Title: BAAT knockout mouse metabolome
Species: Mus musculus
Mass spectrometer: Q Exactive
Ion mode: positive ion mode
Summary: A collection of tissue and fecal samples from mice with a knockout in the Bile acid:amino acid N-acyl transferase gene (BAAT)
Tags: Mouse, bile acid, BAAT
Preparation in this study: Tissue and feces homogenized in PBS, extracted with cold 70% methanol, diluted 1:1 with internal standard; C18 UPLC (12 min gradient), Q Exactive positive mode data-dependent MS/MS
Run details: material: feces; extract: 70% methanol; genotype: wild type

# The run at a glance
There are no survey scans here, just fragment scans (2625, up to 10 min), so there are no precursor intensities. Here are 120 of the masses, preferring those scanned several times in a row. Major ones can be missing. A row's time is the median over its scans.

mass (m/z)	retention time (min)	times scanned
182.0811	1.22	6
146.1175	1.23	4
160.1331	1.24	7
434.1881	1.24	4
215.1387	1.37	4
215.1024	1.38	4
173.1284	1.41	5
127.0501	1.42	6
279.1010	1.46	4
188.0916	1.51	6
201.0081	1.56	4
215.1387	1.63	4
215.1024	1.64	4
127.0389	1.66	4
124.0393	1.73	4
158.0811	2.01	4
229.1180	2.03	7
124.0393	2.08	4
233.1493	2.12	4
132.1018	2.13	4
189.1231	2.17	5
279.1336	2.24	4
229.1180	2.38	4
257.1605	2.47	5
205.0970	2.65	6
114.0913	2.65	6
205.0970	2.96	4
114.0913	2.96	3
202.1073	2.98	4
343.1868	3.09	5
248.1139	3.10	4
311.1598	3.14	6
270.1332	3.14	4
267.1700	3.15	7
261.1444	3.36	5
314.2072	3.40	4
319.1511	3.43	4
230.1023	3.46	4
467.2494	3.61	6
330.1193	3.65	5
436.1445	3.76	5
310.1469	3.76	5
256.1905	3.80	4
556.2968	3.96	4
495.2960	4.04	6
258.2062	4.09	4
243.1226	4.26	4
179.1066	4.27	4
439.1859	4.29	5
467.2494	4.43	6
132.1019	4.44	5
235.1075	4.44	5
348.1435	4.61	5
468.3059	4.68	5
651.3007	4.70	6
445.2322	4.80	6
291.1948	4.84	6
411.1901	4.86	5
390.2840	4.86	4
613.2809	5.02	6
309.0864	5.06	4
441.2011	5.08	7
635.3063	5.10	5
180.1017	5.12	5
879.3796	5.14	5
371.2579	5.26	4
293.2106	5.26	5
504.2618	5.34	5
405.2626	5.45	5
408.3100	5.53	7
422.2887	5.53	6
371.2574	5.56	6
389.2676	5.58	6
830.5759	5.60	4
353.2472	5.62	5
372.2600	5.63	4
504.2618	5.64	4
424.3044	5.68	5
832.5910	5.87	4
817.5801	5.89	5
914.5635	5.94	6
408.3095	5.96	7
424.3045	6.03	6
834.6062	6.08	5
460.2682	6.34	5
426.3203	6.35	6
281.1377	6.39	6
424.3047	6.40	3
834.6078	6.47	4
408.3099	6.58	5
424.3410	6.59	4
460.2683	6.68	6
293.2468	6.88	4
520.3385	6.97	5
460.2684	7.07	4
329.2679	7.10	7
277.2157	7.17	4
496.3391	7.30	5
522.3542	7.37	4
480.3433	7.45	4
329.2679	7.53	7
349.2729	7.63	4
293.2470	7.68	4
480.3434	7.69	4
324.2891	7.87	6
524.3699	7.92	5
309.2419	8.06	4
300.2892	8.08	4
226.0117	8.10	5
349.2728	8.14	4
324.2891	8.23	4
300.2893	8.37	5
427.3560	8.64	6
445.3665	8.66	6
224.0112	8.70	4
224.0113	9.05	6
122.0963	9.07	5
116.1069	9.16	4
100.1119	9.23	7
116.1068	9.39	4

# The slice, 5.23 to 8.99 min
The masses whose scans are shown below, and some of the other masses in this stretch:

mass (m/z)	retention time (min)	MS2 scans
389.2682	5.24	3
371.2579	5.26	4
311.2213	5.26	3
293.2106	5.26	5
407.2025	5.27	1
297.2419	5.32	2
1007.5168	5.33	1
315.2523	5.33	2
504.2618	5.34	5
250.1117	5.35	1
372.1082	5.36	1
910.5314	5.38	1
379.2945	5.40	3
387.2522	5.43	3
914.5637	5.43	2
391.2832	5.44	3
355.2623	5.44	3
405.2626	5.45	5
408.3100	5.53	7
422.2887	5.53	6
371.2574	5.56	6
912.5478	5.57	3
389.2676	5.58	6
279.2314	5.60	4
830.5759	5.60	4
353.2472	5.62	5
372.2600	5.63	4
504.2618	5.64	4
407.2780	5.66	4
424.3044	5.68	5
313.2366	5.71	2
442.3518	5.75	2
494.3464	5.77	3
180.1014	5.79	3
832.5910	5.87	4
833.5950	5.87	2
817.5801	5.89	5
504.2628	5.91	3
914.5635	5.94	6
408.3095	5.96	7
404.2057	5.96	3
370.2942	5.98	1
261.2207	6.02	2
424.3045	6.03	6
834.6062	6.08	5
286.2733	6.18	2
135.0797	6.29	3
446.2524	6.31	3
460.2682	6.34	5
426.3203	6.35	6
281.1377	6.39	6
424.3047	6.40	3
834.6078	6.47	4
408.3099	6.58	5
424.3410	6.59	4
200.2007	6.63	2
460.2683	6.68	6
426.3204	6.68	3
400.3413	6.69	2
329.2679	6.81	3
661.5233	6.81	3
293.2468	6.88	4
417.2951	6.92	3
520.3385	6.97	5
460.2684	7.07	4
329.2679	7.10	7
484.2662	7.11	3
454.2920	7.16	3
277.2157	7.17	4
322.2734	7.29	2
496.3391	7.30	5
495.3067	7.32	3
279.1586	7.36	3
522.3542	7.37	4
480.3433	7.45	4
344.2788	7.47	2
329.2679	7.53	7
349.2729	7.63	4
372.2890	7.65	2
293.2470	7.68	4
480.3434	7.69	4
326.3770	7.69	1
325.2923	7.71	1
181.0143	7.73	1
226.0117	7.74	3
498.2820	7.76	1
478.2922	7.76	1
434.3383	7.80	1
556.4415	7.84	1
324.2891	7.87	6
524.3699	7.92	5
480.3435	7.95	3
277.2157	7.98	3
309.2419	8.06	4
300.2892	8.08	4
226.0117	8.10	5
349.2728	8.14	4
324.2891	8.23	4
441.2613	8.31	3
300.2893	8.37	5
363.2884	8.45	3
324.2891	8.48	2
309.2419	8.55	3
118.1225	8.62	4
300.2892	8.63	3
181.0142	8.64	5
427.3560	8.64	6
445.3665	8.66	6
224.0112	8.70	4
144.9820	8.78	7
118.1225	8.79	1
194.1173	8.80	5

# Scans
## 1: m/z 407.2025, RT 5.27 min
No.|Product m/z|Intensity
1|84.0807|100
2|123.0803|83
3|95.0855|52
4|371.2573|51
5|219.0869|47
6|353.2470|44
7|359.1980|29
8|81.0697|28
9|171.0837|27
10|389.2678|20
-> Ion C18H35N2O4S2+, likely [M+H]+ of C18H34N2O4S2; structure open. Estimated probability 0.78.
Peak formulas, by exact mass:
  81.0697 C6H9+
  84.0807 C5H10N+
  95.0855 C7H11+
  123.0803 C8H11O+
  171.0837 C9H15OS+
  219.0869 C10H19OS2+
  359.1980 C17H31N2O4S+ loss of CH4S

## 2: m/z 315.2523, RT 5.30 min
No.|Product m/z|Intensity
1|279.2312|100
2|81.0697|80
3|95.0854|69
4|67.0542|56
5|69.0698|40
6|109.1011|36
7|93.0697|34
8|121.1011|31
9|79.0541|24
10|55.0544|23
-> Tentatively the lipid FA 18:1;O2 (C18H34O4, [M+H]+). Estimated probability 0.55.
Peak formulas, by exact mass:
  55.0544 C4H7+
  67.0542 C5H7+
  69.0698 C5H9+
  79.0541 C6H7+
  81.0697 C6H9+
  93.0697 C7H9+
  95.0854 C7H11+
  109.1011 C8H13+
  121.1011 C9H13+
  279.2312 C18H31O2+ loss of 2 H2O

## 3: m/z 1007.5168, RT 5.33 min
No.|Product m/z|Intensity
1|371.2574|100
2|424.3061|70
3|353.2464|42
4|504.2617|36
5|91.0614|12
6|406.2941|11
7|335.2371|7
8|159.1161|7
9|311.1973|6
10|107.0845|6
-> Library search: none. No formula scored well. Small ions: 159.1161 C12H15+.

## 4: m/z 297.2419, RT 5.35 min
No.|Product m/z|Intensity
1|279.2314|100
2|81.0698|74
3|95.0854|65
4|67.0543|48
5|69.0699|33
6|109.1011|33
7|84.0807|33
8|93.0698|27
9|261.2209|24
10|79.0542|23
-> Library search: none. No formula scored well. Losses from the precursor: H2O to 279.2314, 2 H2O to 261.2209. Small ions: 109.1011 C8H13+, 95.0854 C7H11+, 93.0698 C7H9+, 84.0807 C5H10N+, 81.0698 C6H9+, 79.0542 C6H7+, 69.0699 C5H9+, 67.0543 C5H7+.

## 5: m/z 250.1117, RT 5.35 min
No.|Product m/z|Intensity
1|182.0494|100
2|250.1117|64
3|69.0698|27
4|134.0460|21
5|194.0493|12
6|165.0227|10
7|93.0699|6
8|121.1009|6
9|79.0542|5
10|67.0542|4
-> [M+H]+ of C11H15N5S; best candidate, uncertain: N-(3-methylbut-2-enyl)-2-methylsulfanyl-7H-purin-6-amine, CSc1nc(NCC=C(C)C)c2[nH]cnc2n1. Estimated probability 0.52.
Structure candidates for C11H15N5S [M+H]+, most likely first:
  N-(3-methylbut-2-enyl)-2-methylsulfanyl-7H-purin-6-amine, CSc1nc(NCC=C(C)C)c2[nH]cnc2n1 (0.52)
  other (0.48)
Peak formulas, by exact mass:
  67.0542 C5H7+
  69.0698 C5H9+
  79.0542 C6H7+
  93.0699 C7H9+
  134.0460 C5H4N5+
  165.0227 C6H5N4S+ loss of C5H11N
  182.0494 C6H8N5S+ loss of C5H8
  194.0493 C7H8N5S+ loss of C4H8
  250.1117 C11H16N5S+ precursor

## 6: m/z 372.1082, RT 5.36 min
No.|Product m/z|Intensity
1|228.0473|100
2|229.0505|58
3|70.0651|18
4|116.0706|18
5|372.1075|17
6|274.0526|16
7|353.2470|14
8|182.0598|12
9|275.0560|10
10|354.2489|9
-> Ion formula C19H19N2O4S+; adduct and structure open. The selected precursor is its M+1 isotope peak. Estimated probability 0.93.

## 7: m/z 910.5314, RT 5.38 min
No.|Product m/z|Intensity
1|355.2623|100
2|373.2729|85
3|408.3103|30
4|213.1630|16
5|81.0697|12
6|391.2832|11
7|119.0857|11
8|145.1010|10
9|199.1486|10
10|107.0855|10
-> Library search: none. No formula scored well. Small ions: 145.1010 C11H13+, 119.0857 C9H11+, 107.0855 C8H11+, 81.0697 C6H9+.

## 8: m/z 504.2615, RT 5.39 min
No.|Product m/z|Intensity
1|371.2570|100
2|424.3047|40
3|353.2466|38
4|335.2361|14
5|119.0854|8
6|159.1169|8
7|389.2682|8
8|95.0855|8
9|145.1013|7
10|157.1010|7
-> Best ion formula, uncertain: C24H42NO8S+. Much of the strong signal is not assigned to this ion.

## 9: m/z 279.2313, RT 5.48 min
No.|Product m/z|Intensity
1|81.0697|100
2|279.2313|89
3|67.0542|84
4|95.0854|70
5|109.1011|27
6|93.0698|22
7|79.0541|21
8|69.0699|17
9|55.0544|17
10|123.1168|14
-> Ion formula C18H31O2+; adduct and structure open. Estimated probability 1.00.
Peak formulas, by exact mass:
  55.0544 C4H7+
  67.0542 C5H7+
  69.0699 C5H9+
  79.0541 C6H7+
  81.0697 C6H9+
  93.0698 C7H9+
  95.0854 C7H11+
  109.1011 C8H13+
  123.1168 C9H15+
  279.2313 C18H31O2+ precursor

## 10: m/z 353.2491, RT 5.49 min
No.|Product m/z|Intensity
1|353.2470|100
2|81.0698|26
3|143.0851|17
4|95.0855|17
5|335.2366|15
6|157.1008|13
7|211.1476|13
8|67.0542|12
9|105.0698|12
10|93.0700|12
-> Formula only (level 4): ion C21H34FO3+; adduct uncertain.
Peak formulas, by exact mass:
  67.0542 C5H7+
  81.0698 C6H9+
  95.0855 C7H11+
  105.0698 C8H9+
  143.0851 C11H11+
  157.1008 C12H13+
  335.2366 C21H32FO2+ loss of H2O
  353.2470 C21H34FO3+ precursor

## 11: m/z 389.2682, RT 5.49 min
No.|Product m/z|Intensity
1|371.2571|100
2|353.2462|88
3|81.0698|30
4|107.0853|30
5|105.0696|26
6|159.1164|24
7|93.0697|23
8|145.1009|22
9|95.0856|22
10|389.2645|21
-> Ion formula C24H37O4+; adduct and structure open. Estimated probability 1.00. Class: Steroids and steroid derivatives. Possibly formed in the source.
Peak formulas, by exact mass:
  81.0698 C6H9+
  93.0697 C7H9+
  95.0856 C7H11+
  105.0696 C8H9+
  107.0853 C8H11+
  145.1009 C11H13+
  159.1164 C12H15+
  353.2462 C24H33O2+ loss of 2 H2O
  371.2571 C24H35O3+ loss of H2O
  389.2645 C24H37O4+ precursor

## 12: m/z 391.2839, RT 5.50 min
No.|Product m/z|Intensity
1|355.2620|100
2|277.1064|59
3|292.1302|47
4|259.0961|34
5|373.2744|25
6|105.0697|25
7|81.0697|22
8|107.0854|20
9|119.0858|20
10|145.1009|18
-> Ion formula C24H39O4+; adduct and structure open. Estimated probability 1.00. Class: Steroids and steroid derivatives.
Structure candidates, most likely first:
  Apocholic acid, CC(CCC(=O)O)C1CCC2=C3CCC4CC(O)CCC4(C)C3CC(O)C21C as [M+H]+ (0.14)
  cholic acid, CC(CCC(=O)O)C1CCC2C3C(O)CC4CC(O)CCC4(C)C3CC(O)C12C as [M+H-H2O]+ (0.04)
  other (0.82)
Peak formulas, by exact mass:
  81.0697 C6H9+
  105.0697 C8H9+
  107.0854 C8H11+
  119.0858 C9H11+
  145.1009 C11H13+
  355.2620 C24H35O2+ loss of 2 H2O
  373.2744 C24H37O3+ loss of H2O

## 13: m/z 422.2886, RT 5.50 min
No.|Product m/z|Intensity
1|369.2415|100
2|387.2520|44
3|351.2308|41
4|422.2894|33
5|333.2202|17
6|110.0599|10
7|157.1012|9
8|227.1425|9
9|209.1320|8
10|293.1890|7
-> Best ion formula, uncertain: C24H40NO5+. Estimated probability 0.71.
Peak formulas, by exact mass:
  157.1012 C12H13+
  209.1320 C16H17+
  227.1425 C16H19O+
  293.1890 C21H25O+
  333.2202 C24H29O+
  351.2308 C24H31O2+
  369.2415 C24H33O3+ loss of 2 H2O + NH3
  387.2520 C24H35O4+ loss of H2O + NH3
  422.2894 C24H40NO5+ precursor

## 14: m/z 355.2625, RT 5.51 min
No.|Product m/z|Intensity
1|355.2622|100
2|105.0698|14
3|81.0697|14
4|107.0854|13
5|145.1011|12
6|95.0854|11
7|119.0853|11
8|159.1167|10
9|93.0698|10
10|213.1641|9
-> Ion formula C24H35O2+; adduct and structure open. Estimated probability 1.00.
Peak formulas, by exact mass:
  81.0697 C6H9+
  93.0698 C7H9+
  95.0854 C7H11+
  105.0698 C8H9+
  107.0854 C8H11+
  119.0853 C9H11+
  145.1011 C11H13+
  159.1167 C12H15+
  213.1641 C16H21+
  355.2622 C24H35O2+ precursor

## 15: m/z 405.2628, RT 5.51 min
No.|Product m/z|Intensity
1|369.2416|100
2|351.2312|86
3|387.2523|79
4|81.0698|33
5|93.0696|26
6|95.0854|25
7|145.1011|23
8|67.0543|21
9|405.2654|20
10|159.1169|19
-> Ion formula C24H37O5+; adduct and structure open. Estimated probability 1.00.
Peak formulas, by exact mass:
  67.0543 C5H7+
  81.0698 C6H9+
  93.0696 C7H9+
  95.0854 C7H11+
  145.1011 C11H13+
  159.1169 C12H15+
  351.2312 C24H31O2+ loss of 3 H2O
  369.2416 C24H33O3+ loss of 2 H2O
  387.2523 C24H35O4+ loss of H2O
  405.2654 C24H37O5+ precursor

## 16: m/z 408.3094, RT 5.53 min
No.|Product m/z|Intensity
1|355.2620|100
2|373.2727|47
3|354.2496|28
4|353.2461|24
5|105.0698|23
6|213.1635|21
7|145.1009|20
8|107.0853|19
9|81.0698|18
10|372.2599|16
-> Ion formula C24H42NO4+; adduct and structure open. Estimated probability 1.00.
Peak formulas, by exact mass:
  81.0698 C6H9+
  105.0698 C8H9+
  107.0853 C8H11+
  145.1009 C11H13+
  213.1635 C16H21+
  355.2620 C24H35O2+ loss of 2 H2O + NH3
  373.2727 C24H37O3+ loss of H2O + NH3

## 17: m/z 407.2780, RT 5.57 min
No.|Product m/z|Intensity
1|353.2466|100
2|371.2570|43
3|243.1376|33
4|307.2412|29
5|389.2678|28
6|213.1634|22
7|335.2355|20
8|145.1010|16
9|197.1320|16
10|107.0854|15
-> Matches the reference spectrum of 3-alpha-7-beta-12-keto. Formula C24H38O5, ion [M+H]+, structure CC(CCC(=O)O)C1CCC2C3C(O)CC4CC(O)CCC4(C)C3CC(=O)C12C.
Peak formulas, by exact mass:
  107.0854 C8H11+
  145.1010 C11H13+
  197.1320 C15H17+
  213.1634 C16H21+
  307.2412 C23H31+
  335.2355 C24H31O+
  353.2466 C24H33O2+ loss of 3 H2O
  371.2570 C24H35O3+ loss of 2 H2O
  389.2678 C24H37O4+ loss of H2O

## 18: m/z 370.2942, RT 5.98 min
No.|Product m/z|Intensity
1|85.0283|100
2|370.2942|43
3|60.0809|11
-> Level 3: CAR 14:1 | C21H39NO4 | [M+H]+.
Peak formulas, by exact mass:
  60.0809 C3H10N+
  85.0283 C4H5O2+
  370.2942 C21H40NO4+ precursor

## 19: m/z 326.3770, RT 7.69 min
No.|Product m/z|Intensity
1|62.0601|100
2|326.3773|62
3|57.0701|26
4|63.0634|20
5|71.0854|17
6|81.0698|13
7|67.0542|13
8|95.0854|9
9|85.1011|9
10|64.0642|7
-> Ion formula C22H48N+; adduct and structure open. This scan alone may not settle the call.

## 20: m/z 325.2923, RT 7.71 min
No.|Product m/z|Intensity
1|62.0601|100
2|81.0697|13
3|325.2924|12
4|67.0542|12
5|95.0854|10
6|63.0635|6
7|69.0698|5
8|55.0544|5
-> Tentatively the lipid Cer 20:1;O2 (C20H39NO3, [M+H-H2O]+). The selected precursor is its M+1 isotope peak. Estimated probability 0.62.

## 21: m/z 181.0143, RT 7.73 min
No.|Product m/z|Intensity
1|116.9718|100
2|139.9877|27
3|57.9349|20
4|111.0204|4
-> Reads as inorganic or metal-containing ion. Estimated probability 0.80.

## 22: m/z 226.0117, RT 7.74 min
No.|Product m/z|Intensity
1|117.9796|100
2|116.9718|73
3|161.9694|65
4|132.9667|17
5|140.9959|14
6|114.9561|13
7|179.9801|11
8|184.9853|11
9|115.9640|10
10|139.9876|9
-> Reads as inorganic or metal-containing ion. Estimated probability 0.80.

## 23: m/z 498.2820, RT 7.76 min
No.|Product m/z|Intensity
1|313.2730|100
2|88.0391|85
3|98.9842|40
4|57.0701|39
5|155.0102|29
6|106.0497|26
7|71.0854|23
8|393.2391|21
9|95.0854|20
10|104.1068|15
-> Tentatively the lipid LPS 16:0 (C22H44NO9P, [M+H]+). Estimated probability 0.61.
Peak formulas, by exact mass:
  57.0701 C4H9+
  71.0854 C5H11+
  88.0391 C3H6NO2+
  95.0854 C7H11+
  98.9842 H4O4P+
  104.1068 C5H14NO+
  106.0497 C3H8NO3+
  155.0102 C3H8O5P+
  313.2730 C19H37O3+
  393.2391 C19H38O6P+

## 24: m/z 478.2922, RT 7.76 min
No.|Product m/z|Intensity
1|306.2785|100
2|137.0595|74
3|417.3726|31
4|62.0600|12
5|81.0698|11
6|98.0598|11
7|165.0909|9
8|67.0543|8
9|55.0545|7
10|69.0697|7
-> [M+H]+ of C23H44NO7P; a weak lead is GP-NAE 18:2, CCCCCC=CCC=CCCCCCCCC(=O)NCCOP(=O)(O)OCC(O)CO or something close to it. Estimated probability 0.68.
Peak formulas, by exact mass:
  55.0545 C4H7+
  62.0600 C2H8NO+
  67.0543 C5H7+
  69.0697 C5H9+
  81.0698 C6H9+
  98.0598 C5H8NO+
  137.0595 C8H9O2+
  165.0909 C10H13O2+
  306.2785 C20H36NO+

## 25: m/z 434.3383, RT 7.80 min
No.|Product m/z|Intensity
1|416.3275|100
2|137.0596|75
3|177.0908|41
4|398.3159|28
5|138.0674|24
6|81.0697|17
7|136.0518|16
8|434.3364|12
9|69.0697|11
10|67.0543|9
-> Best ion formula, uncertain: C23H49NO4P+. This scan alone may not settle the call. Estimated probability 0.79.
Structure candidates for C23H48NO4P [M+H]+, most likely first:
  oleylphosphocholine, CCCCCCCCC=CCCCCCCCCOP(=O)([O-])OCC[N+](C)(C)C (0.28)
  other (0.72)
Peak formulas, by exact mass:
  67.0543 C5H7+
  69.0697 C5H9+
  81.0697 C6H9+
  416.3275 C23H47NO3P+ loss of H2O
  434.3364 C23H49NO4P+ precursor

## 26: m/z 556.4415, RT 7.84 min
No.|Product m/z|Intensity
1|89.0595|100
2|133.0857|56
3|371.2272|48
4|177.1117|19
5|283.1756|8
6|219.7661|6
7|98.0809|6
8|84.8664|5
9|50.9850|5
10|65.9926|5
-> Likely Octaethylene glycol monododecyl ether, CCCCCCCCCCCCOCCOCCOCCOCCOCCOCCOCCOCCO or a close isomer (C28H58O9, [M+NH4]+). Estimated probability 0.74.
Peak formulas, by exact mass:
  89.0595 C4H9O2+
  133.0857 C6H13O3+
  177.1117 C8H17O4+
  283.1756 C12H27O7+
  371.2272 C16H35O9+

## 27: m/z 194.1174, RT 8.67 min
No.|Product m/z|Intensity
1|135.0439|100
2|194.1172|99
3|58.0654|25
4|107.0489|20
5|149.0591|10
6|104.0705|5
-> [M]+ of C11H16NO2; best candidate, uncertain: (4-carboxyphenyl)methyl-trimethylazanium, C[N+](C)(C)Cc1ccc(C(=O)O)cc1. Estimated probability 0.57.
Structure candidates for C11H16NO2 [M]+, most likely first:
  (4-carboxyphenyl)methyl-trimethylazanium, C[N+](C)(C)Cc1ccc(C(=O)O)cc1 (0.57)
  (3-carboxyphenyl)methyl-trimethylazanium, C[N+](C)(C)Cc1cccc(C(=O)O)c1 (0.06)
  other (0.37)
Peak formulas, by exact mass:
  58.0654 C3H8N+
  104.0705 C4H10NO2+ loss of C7H6
  107.0489 C7H7O+ loss of C4H9NO
  135.0439 C8H7O2+ loss of C3H9N
  149.0591 C9H9O2+ loss of C2H7N
  194.1172 C11H16NO2+ precursor

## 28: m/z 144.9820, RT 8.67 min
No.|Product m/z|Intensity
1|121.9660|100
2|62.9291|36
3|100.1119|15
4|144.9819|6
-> Reads as inorganic or metal-containing ion. Estimated probability 0.80.

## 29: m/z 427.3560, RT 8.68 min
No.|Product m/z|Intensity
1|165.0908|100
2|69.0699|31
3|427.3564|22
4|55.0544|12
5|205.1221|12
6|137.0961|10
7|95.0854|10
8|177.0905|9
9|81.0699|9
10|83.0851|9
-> Ion C29H47O2+, likely [M+H]+ of C29H46O2; structure open. Estimated probability 0.84. Class: Prenol lipids.
Structure candidates for C29H46O2 [M+H]+, most likely first:
  CC(C)=CCCC(C)=CCCC(C)CCCC1(C)CCc2c(C)c(O)c(C)c(C)c2O1 (0.49)
  other (0.51)
Peak formulas, by exact mass:
  55.0544 C4H7+
  69.0699 C5H9+
  81.0699 C6H9+
  83.0851 C6H11+
  95.0854 C7H11+
  137.0961 C9H13O+
  165.0908 C10H13O2+
  177.0905 C11H13O2+
  205.1221 C13H17O2+
  427.3564 C29H47O2+ precursor

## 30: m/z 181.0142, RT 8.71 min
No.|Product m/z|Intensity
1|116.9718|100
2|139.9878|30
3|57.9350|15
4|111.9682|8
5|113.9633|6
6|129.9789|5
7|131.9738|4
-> Reads as inorganic or metal-containing ion. Estimated probability 0.80.

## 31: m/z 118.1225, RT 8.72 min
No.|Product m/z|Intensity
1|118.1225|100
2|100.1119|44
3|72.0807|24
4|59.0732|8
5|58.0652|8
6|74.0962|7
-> Likely N,N-Diethylethanolamine, CCN(CC)CCO (C6H15NO, [M+H]+). Estimated probability 0.89. Class: Organonitrogen compounds.
Structure candidates for C6H15NO [M+H]+, most likely first:
  N,N-Diethylethanolamine, CCN(CC)CCO (0.89)
  other (0.11)
Peak formulas, by exact mass:
  58.0652 C3H8N+ loss of C3H8O
  72.0807 C4H10N+ loss of C2H6O
  74.0962 C4H12N+ loss of C2H4O
  100.1119 C6H14N+ loss of H2O
  118.1225 C6H16NO+ precursor

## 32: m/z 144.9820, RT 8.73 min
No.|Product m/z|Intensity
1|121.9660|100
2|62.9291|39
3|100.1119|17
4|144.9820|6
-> Reads as inorganic or metal-containing ion. Estimated probability 0.80.

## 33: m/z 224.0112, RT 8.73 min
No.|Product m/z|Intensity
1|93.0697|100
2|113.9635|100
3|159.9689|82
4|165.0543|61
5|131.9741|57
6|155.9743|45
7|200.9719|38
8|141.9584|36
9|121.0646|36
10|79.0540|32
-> Reads as inorganic or metal-containing ion. This scan alone may not settle the call. Estimated probability 0.78.

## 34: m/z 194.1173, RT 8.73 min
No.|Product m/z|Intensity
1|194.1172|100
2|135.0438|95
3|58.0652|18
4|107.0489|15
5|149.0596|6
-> [M]+ of C11H16NO2; best candidate, uncertain: (4-carboxyphenyl)methyl-trimethylazanium, C[N+](C)(C)Cc1ccc(C(=O)O)cc1. Estimated probability 0.57.
Structure candidates for C11H16NO2 [M]+, most likely first:
  (4-carboxyphenyl)methyl-trimethylazanium, C[N+](C)(C)Cc1ccc(C(=O)O)cc1 (0.57)
  (3-carboxyphenyl)methyl-trimethylazanium, C[N+](C)(C)Cc1cccc(C(=O)O)c1 (0.06)
  other (0.37)
Peak formulas, by exact mass:
  58.0652 C3H8N+
  107.0489 C7H7O+ loss of C4H9NO
  135.0438 C8H7O2+ loss of C3H9N
  149.0596 C9H9O2+ loss of C2H7N
  194.1172 C11H16NO2+ precursor

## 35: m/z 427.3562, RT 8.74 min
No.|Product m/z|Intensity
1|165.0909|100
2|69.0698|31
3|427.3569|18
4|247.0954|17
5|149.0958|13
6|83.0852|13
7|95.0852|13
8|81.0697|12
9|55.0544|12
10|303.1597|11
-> Ion C29H47O2+, likely [M+H]+ of C29H46O2; structure open. Estimated probability 0.84.
Structure candidates for C29H46O2 [M+H]+, most likely first:
  CC(C)=CCCC(C)=CCCC(C)CCCC1(C)CCc2c(C)c(O)c(C)c(C)c2O1 (0.49)
  other (0.51)
Peak formulas, by exact mass:
  55.0544 C4H7+
  69.0698 C5H9+
  81.0697 C6H9+
  83.0852 C6H11+
  95.0852 C7H11+
  149.0958 C10H13O+
  165.0909 C10H13O2+
  427.3569 C29H47O2+ precursor

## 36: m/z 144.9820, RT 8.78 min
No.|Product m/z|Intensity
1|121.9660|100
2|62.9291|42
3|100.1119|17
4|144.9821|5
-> Reads as inorganic or metal-containing ion. Estimated probability 0.80.

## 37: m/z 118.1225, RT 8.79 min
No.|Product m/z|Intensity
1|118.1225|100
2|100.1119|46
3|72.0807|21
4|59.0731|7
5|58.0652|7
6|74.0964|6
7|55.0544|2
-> Likely N,N-Diethylethanolamine, CCN(CC)CCO (C6H15NO, [M+H]+). Estimated probability 0.88.
Structure candidates for C6H15NO [M+H]+, most likely first:
  N,N-Diethylethanolamine, CCN(CC)CCO (0.88)
  other (0.12)
Peak formulas, by exact mass:
  55.0544 C4H7+
  58.0652 C3H8N+ loss of C3H8O
  72.0807 C4H10N+ loss of C2H6O
  74.0964 C4H12N+ loss of C2H4O
  100.1119 C6H14N+ loss of H2O
  118.1225 C6H16NO+ precursor

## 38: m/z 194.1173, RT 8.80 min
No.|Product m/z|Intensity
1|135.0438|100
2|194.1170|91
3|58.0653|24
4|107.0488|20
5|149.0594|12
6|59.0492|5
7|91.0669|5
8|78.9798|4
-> [M]+ of C11H16NO2; best candidate, uncertain: (4-carboxyphenyl)methyl-trimethylazanium, C[N+](C)(C)Cc1ccc(C(=O)O)cc1. Estimated probability 0.56.
Structure candidates for C11H16NO2 [M]+, most likely first:
  (4-carboxyphenyl)methyl-trimethylazanium, C[N+](C)(C)Cc1ccc(C(=O)O)cc1 (0.56)
  (3-carboxyphenyl)methyl-trimethylazanium, C[N+](C)(C)Cc1cccc(C(=O)O)c1 (0.06)
  other (0.38)
Peak formulas, by exact mass:
  58.0653 C3H8N+
  59.0492 C3H7O+
  107.0488 C7H7O+ loss of C4H9NO
  135.0438 C8H7O2+ loss of C3H9N
  149.0594 C9H9O2+ loss of C2H7N
  194.1170 C11H16NO2+ precursor

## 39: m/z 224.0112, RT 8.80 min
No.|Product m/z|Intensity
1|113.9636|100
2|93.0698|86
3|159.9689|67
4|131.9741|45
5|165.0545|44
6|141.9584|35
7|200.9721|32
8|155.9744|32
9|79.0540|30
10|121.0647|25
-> Reads as inorganic or metal-containing ion. This scan alone may not settle the call. Estimated probability 0.78.

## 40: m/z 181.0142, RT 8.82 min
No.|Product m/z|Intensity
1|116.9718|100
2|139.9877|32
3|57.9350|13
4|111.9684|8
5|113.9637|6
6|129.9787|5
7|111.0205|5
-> Reads as inorganic or metal-containing ion. Estimated probability 0.80.

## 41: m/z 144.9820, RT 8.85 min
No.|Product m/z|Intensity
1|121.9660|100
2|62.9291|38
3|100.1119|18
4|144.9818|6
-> Reads as inorganic or metal-containing ion. Estimated probability 0.80.

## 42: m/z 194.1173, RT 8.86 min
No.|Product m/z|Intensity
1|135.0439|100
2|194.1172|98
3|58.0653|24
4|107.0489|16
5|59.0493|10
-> [M]+ of C11H16NO2; best candidate, uncertain: (4-carboxyphenyl)methyl-trimethylazanium, C[N+](C)(C)Cc1ccc(C(=O)O)cc1. Estimated probability 0.57.
Structure candidates for C11H16NO2 [M]+, most likely first:
  (4-carboxyphenyl)methyl-trimethylazanium, C[N+](C)(C)Cc1ccc(C(=O)O)cc1 (0.57)
  (3-carboxyphenyl)methyl-trimethylazanium, C[N+](C)(C)Cc1cccc(C(=O)O)c1 (0.06)
  other (0.37)
Peak formulas, by exact mass:
  58.0653 C3H8N+
  59.0493 C3H7O+
  107.0489 C7H7O+ loss of C4H9NO
  135.0439 C8H7O2+ loss of C3H9N
  194.1172 C11H16NO2+ precursor

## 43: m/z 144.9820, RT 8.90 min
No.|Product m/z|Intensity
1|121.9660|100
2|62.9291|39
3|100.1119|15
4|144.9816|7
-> Reads as inorganic or metal-containing ion. Estimated probability 0.80.

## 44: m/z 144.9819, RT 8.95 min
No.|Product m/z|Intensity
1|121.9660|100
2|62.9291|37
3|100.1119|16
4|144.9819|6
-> Reads as inorganic or metal-containing ion. Estimated probability 0.80.

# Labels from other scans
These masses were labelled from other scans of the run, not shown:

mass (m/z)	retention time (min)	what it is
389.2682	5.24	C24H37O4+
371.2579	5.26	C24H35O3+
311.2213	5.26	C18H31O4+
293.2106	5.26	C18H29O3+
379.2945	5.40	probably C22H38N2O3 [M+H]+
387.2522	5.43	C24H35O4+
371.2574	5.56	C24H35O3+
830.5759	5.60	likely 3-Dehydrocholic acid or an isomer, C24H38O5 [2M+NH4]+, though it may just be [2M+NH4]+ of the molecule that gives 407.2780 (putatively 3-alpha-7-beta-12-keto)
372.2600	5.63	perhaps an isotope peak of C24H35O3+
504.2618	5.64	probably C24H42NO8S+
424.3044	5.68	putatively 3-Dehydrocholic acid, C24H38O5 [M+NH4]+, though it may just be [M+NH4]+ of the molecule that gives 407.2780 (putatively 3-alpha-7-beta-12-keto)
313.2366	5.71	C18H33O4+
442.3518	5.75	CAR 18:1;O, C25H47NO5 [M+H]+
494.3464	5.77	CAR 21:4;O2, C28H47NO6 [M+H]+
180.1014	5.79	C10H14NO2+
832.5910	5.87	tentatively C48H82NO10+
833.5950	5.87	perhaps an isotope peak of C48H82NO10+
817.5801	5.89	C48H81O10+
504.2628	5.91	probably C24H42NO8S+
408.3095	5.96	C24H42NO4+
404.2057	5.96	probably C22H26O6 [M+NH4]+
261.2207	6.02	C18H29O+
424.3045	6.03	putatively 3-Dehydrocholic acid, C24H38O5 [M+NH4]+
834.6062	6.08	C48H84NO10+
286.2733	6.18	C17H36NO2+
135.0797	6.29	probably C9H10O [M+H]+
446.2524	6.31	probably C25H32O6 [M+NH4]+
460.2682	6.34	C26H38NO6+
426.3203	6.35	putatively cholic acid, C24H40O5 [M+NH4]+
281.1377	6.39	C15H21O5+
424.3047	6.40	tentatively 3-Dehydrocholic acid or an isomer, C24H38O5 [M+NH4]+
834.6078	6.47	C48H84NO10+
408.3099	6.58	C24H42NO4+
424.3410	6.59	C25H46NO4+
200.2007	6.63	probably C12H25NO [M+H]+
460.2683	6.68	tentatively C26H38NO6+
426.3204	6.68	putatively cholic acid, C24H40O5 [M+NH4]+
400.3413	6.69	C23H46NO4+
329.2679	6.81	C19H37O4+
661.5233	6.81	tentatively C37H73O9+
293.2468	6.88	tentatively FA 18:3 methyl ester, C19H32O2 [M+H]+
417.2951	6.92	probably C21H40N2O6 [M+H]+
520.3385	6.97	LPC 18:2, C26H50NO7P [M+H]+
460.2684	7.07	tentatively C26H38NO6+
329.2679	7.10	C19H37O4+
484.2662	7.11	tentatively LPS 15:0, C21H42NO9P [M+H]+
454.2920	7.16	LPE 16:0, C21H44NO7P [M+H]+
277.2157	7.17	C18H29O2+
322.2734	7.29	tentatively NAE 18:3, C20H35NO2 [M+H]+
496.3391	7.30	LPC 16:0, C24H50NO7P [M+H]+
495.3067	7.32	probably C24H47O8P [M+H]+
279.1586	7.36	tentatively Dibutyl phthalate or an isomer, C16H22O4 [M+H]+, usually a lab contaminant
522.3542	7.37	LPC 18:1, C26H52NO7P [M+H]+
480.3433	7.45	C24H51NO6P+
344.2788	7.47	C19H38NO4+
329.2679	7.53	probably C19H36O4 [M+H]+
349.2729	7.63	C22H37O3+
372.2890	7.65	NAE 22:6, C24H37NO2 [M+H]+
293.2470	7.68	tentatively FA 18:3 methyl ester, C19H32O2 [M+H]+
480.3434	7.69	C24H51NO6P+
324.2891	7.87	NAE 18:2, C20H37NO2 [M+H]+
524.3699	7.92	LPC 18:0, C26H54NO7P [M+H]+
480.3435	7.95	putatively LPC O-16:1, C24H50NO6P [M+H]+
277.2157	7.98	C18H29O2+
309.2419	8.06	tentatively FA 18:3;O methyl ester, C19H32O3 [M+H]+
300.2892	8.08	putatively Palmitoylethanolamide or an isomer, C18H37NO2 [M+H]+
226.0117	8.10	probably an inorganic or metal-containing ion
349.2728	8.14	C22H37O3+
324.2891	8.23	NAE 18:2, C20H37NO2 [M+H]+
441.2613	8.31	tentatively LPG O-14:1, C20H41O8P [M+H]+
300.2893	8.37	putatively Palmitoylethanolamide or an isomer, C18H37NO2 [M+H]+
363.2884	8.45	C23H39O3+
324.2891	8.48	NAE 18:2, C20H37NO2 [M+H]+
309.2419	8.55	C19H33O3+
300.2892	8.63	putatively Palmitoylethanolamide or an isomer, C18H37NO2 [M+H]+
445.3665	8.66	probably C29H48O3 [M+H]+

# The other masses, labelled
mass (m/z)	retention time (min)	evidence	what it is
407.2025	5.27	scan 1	probably C18H34N2O4S2 [M+H]+
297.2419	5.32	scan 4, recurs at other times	not assigned (perhaps background, or a peak's tail)
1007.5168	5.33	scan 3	not assigned
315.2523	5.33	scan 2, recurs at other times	tentatively FA 18:1;O2, C18H34O4 [M+H]+ (perhaps background, or a peak's tail)
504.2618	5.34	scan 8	tentatively C24H42NO8S+ (the spectrum may be mixed)
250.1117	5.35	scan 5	tentatively N-(3-methylbut-2-enyl)-2-methylsulfanyl-7H-purin-6-amine, C11H15N5S [M+H]+
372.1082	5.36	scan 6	perhaps an isotope peak of C19H19N2O4S+
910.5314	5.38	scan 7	not assigned
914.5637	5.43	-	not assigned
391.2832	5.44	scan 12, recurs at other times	C24H39O4+ (perhaps background, or a peak's tail)
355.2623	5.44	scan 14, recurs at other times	C24H35O2+ (perhaps background, or a peak's tail)
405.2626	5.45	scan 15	C24H37O5+
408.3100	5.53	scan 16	C24H42NO4+
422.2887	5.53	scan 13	tentatively C24H40NO5+
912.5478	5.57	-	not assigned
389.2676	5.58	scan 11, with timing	probably [M+H-H2O]+ of the molecule that gives 407.2780 (putatively 3-alpha-7-beta-12-keto)
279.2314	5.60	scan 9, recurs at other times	C18H31O2+ (perhaps background, or a peak's tail)
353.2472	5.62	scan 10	C21H34FO3+
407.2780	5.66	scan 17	putatively 3-alpha-7-beta-12-keto, C24H38O5 [M+H]+
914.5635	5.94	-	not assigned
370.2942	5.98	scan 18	CAR 14:1, C21H39NO4 [M+H]+
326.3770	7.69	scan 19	probably C22H48N+
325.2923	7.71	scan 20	perhaps an isotope peak of C20H38NO2+
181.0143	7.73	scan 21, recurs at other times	probably an inorganic or metal-containing ion (perhaps background, or a peak's tail)
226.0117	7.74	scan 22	probably an inorganic or metal-containing ion
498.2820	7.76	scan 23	tentatively LPS 16:0, C22H44NO9P [M+H]+
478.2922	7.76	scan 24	tentatively GP-NAE 18:2 or an isomer, C23H44NO7P [M+H]+
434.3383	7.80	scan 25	tentatively C23H49NO4P+
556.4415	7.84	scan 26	likely Octaethylene glycol monododecyl ether or an isomer, C28H58O9 [M+NH4]+, usually a lab contaminant
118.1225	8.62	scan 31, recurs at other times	likely N,N-Diethylethanolamine, C6H15NO [M+H]+, usually a lab contaminant (perhaps background, or a peak's tail)
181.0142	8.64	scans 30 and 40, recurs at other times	probably an inorganic or metal-containing ion (perhaps background, or a peak's tail)
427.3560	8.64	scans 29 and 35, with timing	probably [M+H-H2O]+ of the molecule that gives 445.3665 (C29H48O3)
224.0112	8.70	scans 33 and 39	probably an inorganic or metal-containing ion
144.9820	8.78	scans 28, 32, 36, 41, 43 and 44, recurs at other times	probably an inorganic or metal-containing ion (perhaps background, or a peak's tail)
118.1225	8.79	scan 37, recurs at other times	likely N,N-Diethylethanolamine, C6H15NO [M+H]+, usually a lab contaminant (perhaps background, or a peak's tail)
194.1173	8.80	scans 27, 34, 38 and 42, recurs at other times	tentatively (4-carboxyphenyl)methyl-trimethylazanium, C11H16NO2 [M]+, usually a lab contaminant (perhaps background, or a peak's tail)

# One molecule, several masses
- At 5.66 min, 2 masses probably come from one molecule, putatively 3-alpha-7-beta-12-keto (C24H38O5): 407.2780 [M+H]+ and 389.2676 [M+H-H2O]+.
- At 8.66 min, 2 masses probably come from one molecule, C29H48O3: 445.3665 [M+H]+ and 427.3560 [M+H-H2O]+.